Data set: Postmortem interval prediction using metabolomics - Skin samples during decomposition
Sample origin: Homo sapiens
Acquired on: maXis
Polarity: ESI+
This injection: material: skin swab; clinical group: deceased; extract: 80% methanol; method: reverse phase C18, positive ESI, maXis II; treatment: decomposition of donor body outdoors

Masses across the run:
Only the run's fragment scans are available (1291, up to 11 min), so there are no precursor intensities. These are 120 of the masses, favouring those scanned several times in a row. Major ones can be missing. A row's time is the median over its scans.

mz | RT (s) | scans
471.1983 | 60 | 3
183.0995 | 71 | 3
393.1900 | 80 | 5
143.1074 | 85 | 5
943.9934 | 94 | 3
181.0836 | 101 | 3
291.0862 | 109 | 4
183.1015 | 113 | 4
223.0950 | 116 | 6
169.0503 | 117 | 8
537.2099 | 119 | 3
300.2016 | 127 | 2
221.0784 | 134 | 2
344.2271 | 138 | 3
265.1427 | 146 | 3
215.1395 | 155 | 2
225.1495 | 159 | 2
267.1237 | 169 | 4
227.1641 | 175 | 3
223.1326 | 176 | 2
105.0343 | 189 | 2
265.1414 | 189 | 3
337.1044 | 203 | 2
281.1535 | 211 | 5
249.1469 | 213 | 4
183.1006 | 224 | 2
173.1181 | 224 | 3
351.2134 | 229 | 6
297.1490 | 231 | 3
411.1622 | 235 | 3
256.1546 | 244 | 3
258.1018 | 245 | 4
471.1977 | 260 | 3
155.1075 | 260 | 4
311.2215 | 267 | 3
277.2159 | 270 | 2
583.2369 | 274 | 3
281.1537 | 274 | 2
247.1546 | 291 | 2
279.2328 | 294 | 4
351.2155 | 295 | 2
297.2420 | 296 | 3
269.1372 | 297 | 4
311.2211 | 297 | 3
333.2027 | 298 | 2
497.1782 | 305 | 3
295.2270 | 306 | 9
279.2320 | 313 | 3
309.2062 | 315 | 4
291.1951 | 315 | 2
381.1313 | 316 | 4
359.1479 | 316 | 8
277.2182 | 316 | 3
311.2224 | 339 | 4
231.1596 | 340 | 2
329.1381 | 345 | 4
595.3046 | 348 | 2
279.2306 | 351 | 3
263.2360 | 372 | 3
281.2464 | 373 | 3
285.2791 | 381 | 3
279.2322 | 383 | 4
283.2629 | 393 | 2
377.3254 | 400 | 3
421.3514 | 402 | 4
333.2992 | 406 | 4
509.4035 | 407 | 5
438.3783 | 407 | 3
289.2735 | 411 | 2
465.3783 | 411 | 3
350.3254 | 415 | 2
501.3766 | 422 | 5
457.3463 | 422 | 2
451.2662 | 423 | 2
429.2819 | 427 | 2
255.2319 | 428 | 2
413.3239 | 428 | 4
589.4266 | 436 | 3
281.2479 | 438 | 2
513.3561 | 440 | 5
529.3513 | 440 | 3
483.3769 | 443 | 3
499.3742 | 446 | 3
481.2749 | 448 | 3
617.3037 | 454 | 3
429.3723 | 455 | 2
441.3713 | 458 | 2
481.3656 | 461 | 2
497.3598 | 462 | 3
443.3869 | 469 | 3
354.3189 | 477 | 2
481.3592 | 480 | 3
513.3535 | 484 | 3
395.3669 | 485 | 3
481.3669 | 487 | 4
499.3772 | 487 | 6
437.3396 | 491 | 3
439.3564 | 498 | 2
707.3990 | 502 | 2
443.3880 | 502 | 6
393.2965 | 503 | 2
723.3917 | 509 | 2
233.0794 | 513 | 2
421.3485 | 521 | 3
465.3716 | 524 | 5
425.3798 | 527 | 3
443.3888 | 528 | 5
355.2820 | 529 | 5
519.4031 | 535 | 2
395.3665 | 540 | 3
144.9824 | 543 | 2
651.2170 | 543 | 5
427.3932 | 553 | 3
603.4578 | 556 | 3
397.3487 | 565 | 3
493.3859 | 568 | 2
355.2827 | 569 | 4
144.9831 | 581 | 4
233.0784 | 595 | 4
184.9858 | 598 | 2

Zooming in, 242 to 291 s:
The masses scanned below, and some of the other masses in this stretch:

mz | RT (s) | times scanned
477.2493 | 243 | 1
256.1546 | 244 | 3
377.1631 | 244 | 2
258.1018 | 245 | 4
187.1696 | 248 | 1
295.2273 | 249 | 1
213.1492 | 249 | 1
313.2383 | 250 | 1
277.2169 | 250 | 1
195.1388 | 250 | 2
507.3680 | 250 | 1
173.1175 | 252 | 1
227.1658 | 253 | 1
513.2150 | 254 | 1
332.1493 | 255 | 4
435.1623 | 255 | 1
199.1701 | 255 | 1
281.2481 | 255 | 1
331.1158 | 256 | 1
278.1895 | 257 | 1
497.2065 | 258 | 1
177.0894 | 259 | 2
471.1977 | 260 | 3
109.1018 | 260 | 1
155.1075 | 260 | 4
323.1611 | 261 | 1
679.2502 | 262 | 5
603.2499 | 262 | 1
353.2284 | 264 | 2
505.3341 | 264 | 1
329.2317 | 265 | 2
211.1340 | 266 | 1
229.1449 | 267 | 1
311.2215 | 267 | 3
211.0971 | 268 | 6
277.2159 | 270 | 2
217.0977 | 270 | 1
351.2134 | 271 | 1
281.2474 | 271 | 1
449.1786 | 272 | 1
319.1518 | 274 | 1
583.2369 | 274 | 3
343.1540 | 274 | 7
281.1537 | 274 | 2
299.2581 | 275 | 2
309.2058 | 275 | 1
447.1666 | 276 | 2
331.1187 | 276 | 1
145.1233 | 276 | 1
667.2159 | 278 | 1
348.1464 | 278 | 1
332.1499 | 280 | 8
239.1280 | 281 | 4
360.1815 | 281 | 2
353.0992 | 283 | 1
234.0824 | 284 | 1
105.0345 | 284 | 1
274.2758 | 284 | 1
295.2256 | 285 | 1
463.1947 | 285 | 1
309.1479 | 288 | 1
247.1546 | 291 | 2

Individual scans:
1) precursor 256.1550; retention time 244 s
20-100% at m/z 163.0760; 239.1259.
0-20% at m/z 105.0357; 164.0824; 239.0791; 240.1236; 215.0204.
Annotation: Ion C13H22NO4+, likely [M+NH4]+ of C13H18O4; structure open. Likely class: Benzene and substituted derivatives.
Annotated peaks:
- 163.0760: C10H11O2+
- 239.1259: C13H19O4+ loss of NH3

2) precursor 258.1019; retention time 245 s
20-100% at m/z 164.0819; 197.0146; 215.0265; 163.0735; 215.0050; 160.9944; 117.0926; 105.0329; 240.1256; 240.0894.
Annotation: Low-mass fragments fit 117.0926 C6H13O2+.

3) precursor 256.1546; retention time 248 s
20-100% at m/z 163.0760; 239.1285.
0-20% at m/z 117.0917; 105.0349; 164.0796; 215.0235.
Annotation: Ion C13H22NO4+, likely [M+NH4]+ of C13H18O4; structure open. Likely class: Benzene and substituted derivatives.
Annotated peaks:
- 105.0349: C7H5O+
- 117.0917: C6H13O2+ loss of C7H9NO2
- 163.0760: C10H11O2+
- 239.1285: C13H19O4+ loss of NH3
Chance of each structure for C13H18O4 [M+NH4]+:
- 0.28 1-(2-hydroxypropoxy)propan-2-yl benzoate, CC(O)COCC(C)OC(=O)c1ccccc1
- 0.09 1-(1-hydroxypropan-2-yloxy)propan-2-yl benzoate, CC(CO)OCC(C)OC(=O)c1ccccc1
- 0.07 2-(2-hydroxypropoxy)propyl benzoate, CC(O)COC(C)COC(=O)c1ccccc1
- 0.03 2-(1-hydroxypropan-2-yloxy)propyl benzoate, CC(CO)OC(C)COC(=O)c1ccccc1
- 0.53 something else

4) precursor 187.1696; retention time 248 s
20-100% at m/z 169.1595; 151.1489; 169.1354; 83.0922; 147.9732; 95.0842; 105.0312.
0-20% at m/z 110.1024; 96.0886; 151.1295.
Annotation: Ion C11H23O2+, likely [M+H]+ of C11H22O2; structure open.
Annotated peaks:
- 95.0842: C7H11+
- 151.1489: C11H19+ loss of 2 H2O
- 169.1595: C11H21O+ loss of H2O
Chance of each structure for C11H22O2 [M+H]+:
- 0.06 3-hydroxy-6-methyldecanal, CCCCC(C)CCC(O)CC=O
- 0.04 3-hydroxy-5,7-dimethylnonanal, CCC(C)CC(C)CC(O)CC=O
- 0.90 something else

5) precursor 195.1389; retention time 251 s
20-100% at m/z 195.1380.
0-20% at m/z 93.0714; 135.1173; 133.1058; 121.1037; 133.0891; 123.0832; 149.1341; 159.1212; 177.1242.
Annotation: Tentative composition C12H19O2+.

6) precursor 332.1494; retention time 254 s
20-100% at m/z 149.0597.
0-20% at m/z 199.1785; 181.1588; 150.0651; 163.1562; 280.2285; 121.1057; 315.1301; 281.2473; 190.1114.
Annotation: Tentative composition C18H22NO5+.
Annotated peaks:
- 149.0597: C9H9O2+ loss of C9H13NO3

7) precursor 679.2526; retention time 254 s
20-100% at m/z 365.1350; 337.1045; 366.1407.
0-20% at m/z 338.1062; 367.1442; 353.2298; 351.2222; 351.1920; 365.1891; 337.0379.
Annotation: Ranked ion formulas (unconfirmed): C28H43N2O17+, score 0.09.

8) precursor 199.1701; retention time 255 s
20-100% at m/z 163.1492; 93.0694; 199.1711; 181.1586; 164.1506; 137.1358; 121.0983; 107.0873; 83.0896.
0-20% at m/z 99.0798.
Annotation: [M+H]+ of C12H22O2; a weak lead is 5-Dodecanolide, CCCCCCCC1CCCC(=O)O1 or something close to it.

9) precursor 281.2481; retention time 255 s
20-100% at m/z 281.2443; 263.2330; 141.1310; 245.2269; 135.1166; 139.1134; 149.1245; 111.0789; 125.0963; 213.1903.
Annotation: Neutral losses: 2 H2O to 245.2269. Low-mass fragments fit 139.1134 C9H15O+.

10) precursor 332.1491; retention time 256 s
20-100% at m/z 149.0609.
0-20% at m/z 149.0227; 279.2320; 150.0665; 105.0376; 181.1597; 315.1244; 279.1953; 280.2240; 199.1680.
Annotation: Tentative composition C18H22NO5+.
Annotated peaks:
- 149.0227: C8H5O3+ loss of C10H17NO2
- 149.0609: C9H9O2+ loss of C9H13NO3
- 315.1244: C18H19O5+ loss of NH3

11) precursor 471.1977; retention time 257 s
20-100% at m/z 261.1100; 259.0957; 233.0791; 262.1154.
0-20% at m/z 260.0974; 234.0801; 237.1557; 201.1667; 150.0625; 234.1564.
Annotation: Ion C24H32NaO8+, likely [M+Na]+ of C24H32O8; structure open. This scan alone may not settle the call.

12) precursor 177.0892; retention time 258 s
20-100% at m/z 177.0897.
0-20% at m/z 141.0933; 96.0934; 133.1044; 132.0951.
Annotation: The ion is C9H14NaO2+. Another ion of the same compound would help confirm this.

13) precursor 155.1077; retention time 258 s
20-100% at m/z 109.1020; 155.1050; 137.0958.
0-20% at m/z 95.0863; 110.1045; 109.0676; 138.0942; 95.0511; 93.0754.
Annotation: Ion C9H15O2+, likely [M+H]+ of C9H14O2; structure open. This scan alone may not settle the call.
Annotated peaks:
- 95.0863: C7H11+ loss of C2H4O2
- 109.1020: C8H13+ loss of CH2O2
- 137.0958: C9H13O+ loss of H2O
- 155.1050: precursor
Chance of each structure for C9H14O2 [M+H]+:
- 0.34 4-methyl-2-propan-2-yl-2,3-dihydropyran-6-one, CC1=CC(=O)OC(C(C)C)C1
- 0.14 2-nonen-4-olide, CCCCCC1C=CC(=O)O1
- 0.03 2-butan-2-yl-2,3-dihydropyran-6-one, CCC(C)C1CC=CC(=O)O1
- 0.03 2-butyl-3-methyl-2H-furan-5-one, CCCCC1OC(=O)C=C1C
- 0.03 2-(3-methylcyclohexen-1-yl)acetic acid, CC1C=C(CC(=O)O)CCC1
- 0.43 something else

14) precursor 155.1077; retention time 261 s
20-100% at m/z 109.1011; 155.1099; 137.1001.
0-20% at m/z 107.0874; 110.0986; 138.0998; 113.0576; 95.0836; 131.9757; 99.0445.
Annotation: Ranked ion formulas (unconfirmed): C9H15O2+, score 0.67. Assuming C9H15O2+: assigned product ions: 109.1011 C8H13+, 99.0445 C5H7O2+. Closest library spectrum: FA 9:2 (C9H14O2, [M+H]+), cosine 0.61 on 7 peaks; too weak to name it.

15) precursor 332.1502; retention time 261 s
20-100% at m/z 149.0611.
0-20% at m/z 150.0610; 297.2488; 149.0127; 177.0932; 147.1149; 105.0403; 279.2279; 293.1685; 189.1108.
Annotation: Ion C18H22NO5+, likely [M+NH4]+ of C18H18O5; structure open. This scan alone may not settle the call.
Annotated peaks:
- 149.0611: C9H9O2+ loss of C9H13NO3
- 189.1108: C9H17O4+ loss of C9H5NO
Chance of each structure for C18H18O5 [M+NH4]+:
- 0.43 Diethylene glycol dibenzoate, O=C(OCCOCCOC(=O)c1ccccc1)c1ccccc1
- 0.57 something else

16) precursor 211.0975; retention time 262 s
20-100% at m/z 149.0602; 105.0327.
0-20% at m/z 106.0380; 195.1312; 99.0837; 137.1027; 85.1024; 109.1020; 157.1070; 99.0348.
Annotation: Likely 2-(2-Hydroxyethoxy)ethyl benzoate, O=C(OCCOCCO)c1ccccc1 (C11H14O4, [M+H]+). Likely class: Benzene and substituted derivatives. This scan alone may not settle the call.
Annotated peaks:
- 105.0327: C7H5O+ benzoyl
- 109.1020: C8H13+ loss of C3H2O4
- 149.0602: C9H9O2+ loss of C2H6O2
Chance of each structure for C11H14O4 [M+H]+:
- 0.77 2-(2-Hydroxyethoxy)ethyl benzoate, O=C(OCCOCCO)c1ccccc1
- 0.23 something else

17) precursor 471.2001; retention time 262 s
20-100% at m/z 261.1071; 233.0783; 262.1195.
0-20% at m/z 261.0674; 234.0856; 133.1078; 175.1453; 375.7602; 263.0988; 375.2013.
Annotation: Ion C24H32NaO8+, likely [M+Na]+ of C24H32O8; structure open. This scan alone may not settle the call.
Annotated peaks:
- 233.0783: C11H14NaO4+
- 261.1071: C13H18NaO4+

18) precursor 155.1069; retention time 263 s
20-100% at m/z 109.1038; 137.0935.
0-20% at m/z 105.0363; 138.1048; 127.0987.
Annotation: Tentative composition C9H15O2+.

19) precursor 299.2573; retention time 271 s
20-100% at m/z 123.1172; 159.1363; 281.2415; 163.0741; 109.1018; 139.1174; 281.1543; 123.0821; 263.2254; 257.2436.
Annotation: Tentative composition C18H35O3+. Much of the strong signal is not assigned to this ion.

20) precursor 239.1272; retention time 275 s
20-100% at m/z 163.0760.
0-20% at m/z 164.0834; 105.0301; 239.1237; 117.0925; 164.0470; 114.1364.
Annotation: Ion C13H19O4+, likely [M+H]+ of C13H18O4; structure open. Likely class: Benzene and substituted derivatives.
Annotated peaks:
- 117.0925: C6H13O2+ loss of C7H6O2
- 163.0760: C10H11O2+ loss of C3H8O2

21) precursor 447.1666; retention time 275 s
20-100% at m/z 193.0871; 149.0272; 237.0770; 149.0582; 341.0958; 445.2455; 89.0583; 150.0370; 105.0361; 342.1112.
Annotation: The ion is C23H27O9+. This scan alone may not settle the call.

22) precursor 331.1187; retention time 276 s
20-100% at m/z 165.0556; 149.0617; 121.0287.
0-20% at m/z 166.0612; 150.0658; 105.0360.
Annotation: Ion C18H19O6+, likely [M+H]+ of C18H18O6; structure open. This scan alone may not settle the call.
Annotated peaks:
- 121.0287: C7H5O2+
- 165.0556: C9H9O3+ loss of C9H10O3

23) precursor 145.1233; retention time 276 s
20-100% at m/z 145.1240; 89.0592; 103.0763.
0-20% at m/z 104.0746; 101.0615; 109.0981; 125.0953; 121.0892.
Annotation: Ion C8H17O2+, likely [M+H]+ of C8H16O2; structure open. Likely class: Fatty Acyls.
Annotated peaks:
- 101.0615: C5H9O2+ loss of C3H8
- 103.0763: C5H11O2+ loss of C3H6
- 145.1240: precursor
Chance of each structure for C8H16O2 [M+H]+:
- 0.35 octanoate, CCCCCCCC(=O)O
- 0.16 Methyl heptanoate, CCCCCCC(=O)OC
- 0.05 6-Methylheptanoic acid, CC(C)CCCCC(=O)O
- 0.04 2-Methylheptanoic acid, CCCCCC(C)C(=O)O
- 0.04 5-Methylheptanoic acid, CCC(C)CCCC(=O)O
- 0.36 something else

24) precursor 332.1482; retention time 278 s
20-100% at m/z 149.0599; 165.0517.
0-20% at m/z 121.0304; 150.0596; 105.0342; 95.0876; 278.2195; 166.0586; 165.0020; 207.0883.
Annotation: Tentative composition C18H22NO5+. This scan alone may not settle the call.
Annotated peaks:
- 105.0342: C7H5O+
- 149.0599: C9H9O2+ loss of C9H13NO3

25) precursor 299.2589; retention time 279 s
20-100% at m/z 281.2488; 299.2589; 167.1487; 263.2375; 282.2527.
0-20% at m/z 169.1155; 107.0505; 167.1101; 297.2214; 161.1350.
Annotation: Tentative composition C18H35O3+.
Annotated peaks:
- 107.0505: C7H7O+
- 263.2375: C18H31O+ loss of 2 H2O
- 281.2488: C18H33O2+ loss of H2O
- 299.2589: precursor
Chance of each structure for C18H34O3 [M+H]+:
- 0.09 10-Oxooctadecanoic acid, CCCCCCCCC(=O)CCCCCCCCC(=O)O
- 0.06 12-Oxooctadecanoic acid, CCCCCCC(=O)CCCCCCCCCCC(=O)O
- 0.04 9-Oxooctadecanoic acid, CCCCCCCCCC(=O)CCCCCCCC(=O)O
- 0.81 something else

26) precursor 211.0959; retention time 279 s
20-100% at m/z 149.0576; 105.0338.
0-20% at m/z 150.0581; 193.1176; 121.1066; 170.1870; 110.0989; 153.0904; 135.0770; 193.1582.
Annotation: The ion is C11H15O4+. This scan alone may not settle the call. Much of the strong signal is not assigned to this ion.

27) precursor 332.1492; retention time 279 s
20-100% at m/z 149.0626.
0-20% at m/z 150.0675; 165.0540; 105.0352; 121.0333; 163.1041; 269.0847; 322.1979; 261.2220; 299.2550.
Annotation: The ion is C18H22NO5+. This scan alone may not settle the call. Much of the strong signal is not assigned to this ion.

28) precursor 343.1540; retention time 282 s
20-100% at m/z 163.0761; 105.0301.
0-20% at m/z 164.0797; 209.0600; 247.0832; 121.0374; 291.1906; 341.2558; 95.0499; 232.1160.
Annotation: Tentatively Di(propylene glycol) dibenzoate, CC(COCC(C)OC(=O)c1ccccc1)OC(=O)c1ccccc1 (C20H22O5, [M+H]+). Likely class: Benzene and substituted derivatives.
Annotated peaks:
- 95.0499: C6H7O+
- 163.0761: C10H11O2+ loss of C10H12O3
- 209.0600: C14H9O2+ loss of C6H14O3
Chance of each structure for C20H22O5 [M+H]+:
- 0.54 Di(propylene glycol) dibenzoate, CC(COCC(C)OC(=O)c1ccccc1)OC(=O)c1ccccc1
- 0.08 3-(3-benzoyloxypropoxy)propyl benzoate, O=C(OCCCOCCCOC(=O)c1ccccc1)c1ccccc1
- 0.07 2-(2-benzoyloxypropoxy)propyl benzoate, CC(COC(=O)c1ccccc1)OCC(C)OC(=O)c1ccccc1
- 0.31 something else

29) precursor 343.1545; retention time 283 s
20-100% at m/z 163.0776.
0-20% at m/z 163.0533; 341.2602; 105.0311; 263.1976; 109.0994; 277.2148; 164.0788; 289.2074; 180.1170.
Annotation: Tentative composition C20H23O5+. Much of the strong signal is not assigned to this ion.

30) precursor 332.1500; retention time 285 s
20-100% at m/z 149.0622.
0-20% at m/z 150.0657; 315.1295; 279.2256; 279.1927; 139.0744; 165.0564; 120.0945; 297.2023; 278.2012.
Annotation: Tentative composition C18H22NO5+. Much of the strong signal is not assigned to this ion.

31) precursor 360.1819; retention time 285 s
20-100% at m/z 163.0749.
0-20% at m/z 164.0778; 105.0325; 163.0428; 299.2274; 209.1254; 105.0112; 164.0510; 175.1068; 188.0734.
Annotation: Tentative composition C20H26NO5+. This scan alone may not settle the call.
Annotated peaks:
- 105.0325: C7H5O+
- 163.0749: C10H11O2+ loss of C10H15NO3

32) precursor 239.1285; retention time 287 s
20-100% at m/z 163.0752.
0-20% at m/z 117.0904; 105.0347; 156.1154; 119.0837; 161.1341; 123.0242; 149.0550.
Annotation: Ion C13H19O4+, likely [M+H]+ of C13H18O4; structure open. Likely class: Benzene and substituted derivatives.
Annotated peaks:
- 105.0347: C7H5O+ loss of C6H14O3
- 117.0904: C6H13O2+ loss of C7H6O2
- 161.1341: C12H17+ loss of CH2O4
- 163.0752: C10H11O2+ loss of C3H8O2

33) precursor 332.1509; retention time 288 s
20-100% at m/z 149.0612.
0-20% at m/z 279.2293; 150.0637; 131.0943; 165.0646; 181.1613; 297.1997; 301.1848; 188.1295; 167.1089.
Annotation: Ion C18H22NO5+, likely [M+NH4]+ of C18H18O5; structure open. This scan alone may not settle the call.
Annotated peaks:
- 149.0612: C9H9O2+ loss of C9H13NO3
Chance of each structure for C18H18O5 [M+NH4]+:
- 0.32 Diethylene glycol dibenzoate, O=C(OCCOCCOC(=O)c1ccccc1)c1ccccc1
- 0.68 something else

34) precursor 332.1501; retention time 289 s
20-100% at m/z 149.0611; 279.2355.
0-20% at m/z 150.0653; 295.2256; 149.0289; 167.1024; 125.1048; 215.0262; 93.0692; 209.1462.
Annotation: The ion is C18H22NO5+. This scan alone may not settle the call.
Annotated peaks:
- 93.0692: C7H9+
- 149.0611: C9H9O2+ loss of C9H13NO3

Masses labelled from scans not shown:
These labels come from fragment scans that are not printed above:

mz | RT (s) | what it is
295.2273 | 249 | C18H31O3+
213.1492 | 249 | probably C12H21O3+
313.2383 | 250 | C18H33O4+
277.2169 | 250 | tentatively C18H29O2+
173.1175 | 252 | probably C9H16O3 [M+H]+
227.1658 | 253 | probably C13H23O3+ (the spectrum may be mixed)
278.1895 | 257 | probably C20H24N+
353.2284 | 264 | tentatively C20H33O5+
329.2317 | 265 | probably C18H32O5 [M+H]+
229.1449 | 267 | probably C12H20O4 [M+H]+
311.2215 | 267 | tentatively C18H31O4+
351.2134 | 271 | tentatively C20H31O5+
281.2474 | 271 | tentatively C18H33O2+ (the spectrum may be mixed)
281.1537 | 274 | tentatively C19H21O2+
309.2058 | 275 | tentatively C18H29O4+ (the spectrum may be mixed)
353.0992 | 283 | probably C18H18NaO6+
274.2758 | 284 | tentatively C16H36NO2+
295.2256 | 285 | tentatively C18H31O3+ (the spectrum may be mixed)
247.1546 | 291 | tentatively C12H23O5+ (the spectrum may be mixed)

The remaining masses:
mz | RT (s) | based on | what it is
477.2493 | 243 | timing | probably [2M+H]+ of the molecule that gives 256.1546 (C13H18O4)
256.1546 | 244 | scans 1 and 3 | probably C13H18O4 [M+NH4]+
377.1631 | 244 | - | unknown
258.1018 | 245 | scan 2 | unknown
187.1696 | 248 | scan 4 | probably C11H22O2 [M+H]+
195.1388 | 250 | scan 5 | tentatively C12H19O2+
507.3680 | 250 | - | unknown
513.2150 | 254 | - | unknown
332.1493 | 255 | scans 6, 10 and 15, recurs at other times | probably C18H18O5 [M+NH4]+ (perhaps background, or a peak's tail)
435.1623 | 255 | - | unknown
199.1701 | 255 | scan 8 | tentatively 5-Dodecanolide or an isomer, C12H22O2 [M+H]+
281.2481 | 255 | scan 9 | unknown
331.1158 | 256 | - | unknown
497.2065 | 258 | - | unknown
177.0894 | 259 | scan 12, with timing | probably [M+Na]+ of the molecule that gives 155.1075 (C9H14O2)
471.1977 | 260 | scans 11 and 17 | probably C24H32O8 [M+Na]+
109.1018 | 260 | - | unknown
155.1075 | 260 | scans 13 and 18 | probably C9H14O2 [M+H]+
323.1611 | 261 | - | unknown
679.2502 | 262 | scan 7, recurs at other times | unknown (perhaps background, or a peak's tail)
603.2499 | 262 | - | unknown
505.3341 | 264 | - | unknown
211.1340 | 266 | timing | probably [M+H-H2O]+ of the molecule that gives 229.1449 (C12H20O4)
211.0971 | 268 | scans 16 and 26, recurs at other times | likely 2-(2-Hydroxyethoxy)ethyl benzoate, C11H14O4 [M+H]+, usually a lab contaminant (perhaps background, or a peak's tail)
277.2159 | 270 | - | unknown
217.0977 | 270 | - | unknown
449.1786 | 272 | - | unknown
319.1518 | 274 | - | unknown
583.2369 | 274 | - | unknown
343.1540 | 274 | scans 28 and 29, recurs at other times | tentatively Di(propylene glycol) dibenzoate, C20H22O5 [M+H]+, usually a lab contaminant (perhaps background, or a peak's tail)
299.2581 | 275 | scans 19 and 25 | tentatively C18H35O3+ (the spectrum may be mixed)
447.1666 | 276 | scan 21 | probably C23H27O9+
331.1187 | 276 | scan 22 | probably C18H18O6 [M+H]+
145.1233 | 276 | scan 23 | probably C8H16O2 [M+H]+
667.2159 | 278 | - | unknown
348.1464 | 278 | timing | probably [M+NH4]+ of the molecule that gives 331.1187 (C18H18O6)
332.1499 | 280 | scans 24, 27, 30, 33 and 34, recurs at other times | probably C18H18O5 [M+NH4]+ (perhaps background, or a peak's tail)
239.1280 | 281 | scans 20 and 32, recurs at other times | probably C13H18O4 [M+H]+ (perhaps background, or a peak's tail)
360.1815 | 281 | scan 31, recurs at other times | tentatively C20H26NO5+ (perhaps background, or a peak's tail)
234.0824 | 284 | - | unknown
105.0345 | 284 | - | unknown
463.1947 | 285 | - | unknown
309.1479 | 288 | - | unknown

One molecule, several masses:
- At 244 s, 2 masses probably come from one molecule, C13H18O4: 256.1546 [M+NH4]+ and 477.2493 [2M+H]+.
- At 260 s, 2 masses probably come from one molecule, C9H14O2: 155.1075 [M+H]+ and 177.0894 [M+Na]+.
- At 267 s, 2 masses probably come from one molecule, C12H20O4: 229.1449 [M+H]+ and 211.1340 [M+H-H2O]+.
- At 276 s, 2 masses probably come from one molecule, C18H18O6: 331.1187 [M+H]+ and 348.1464 [M+NH4]+.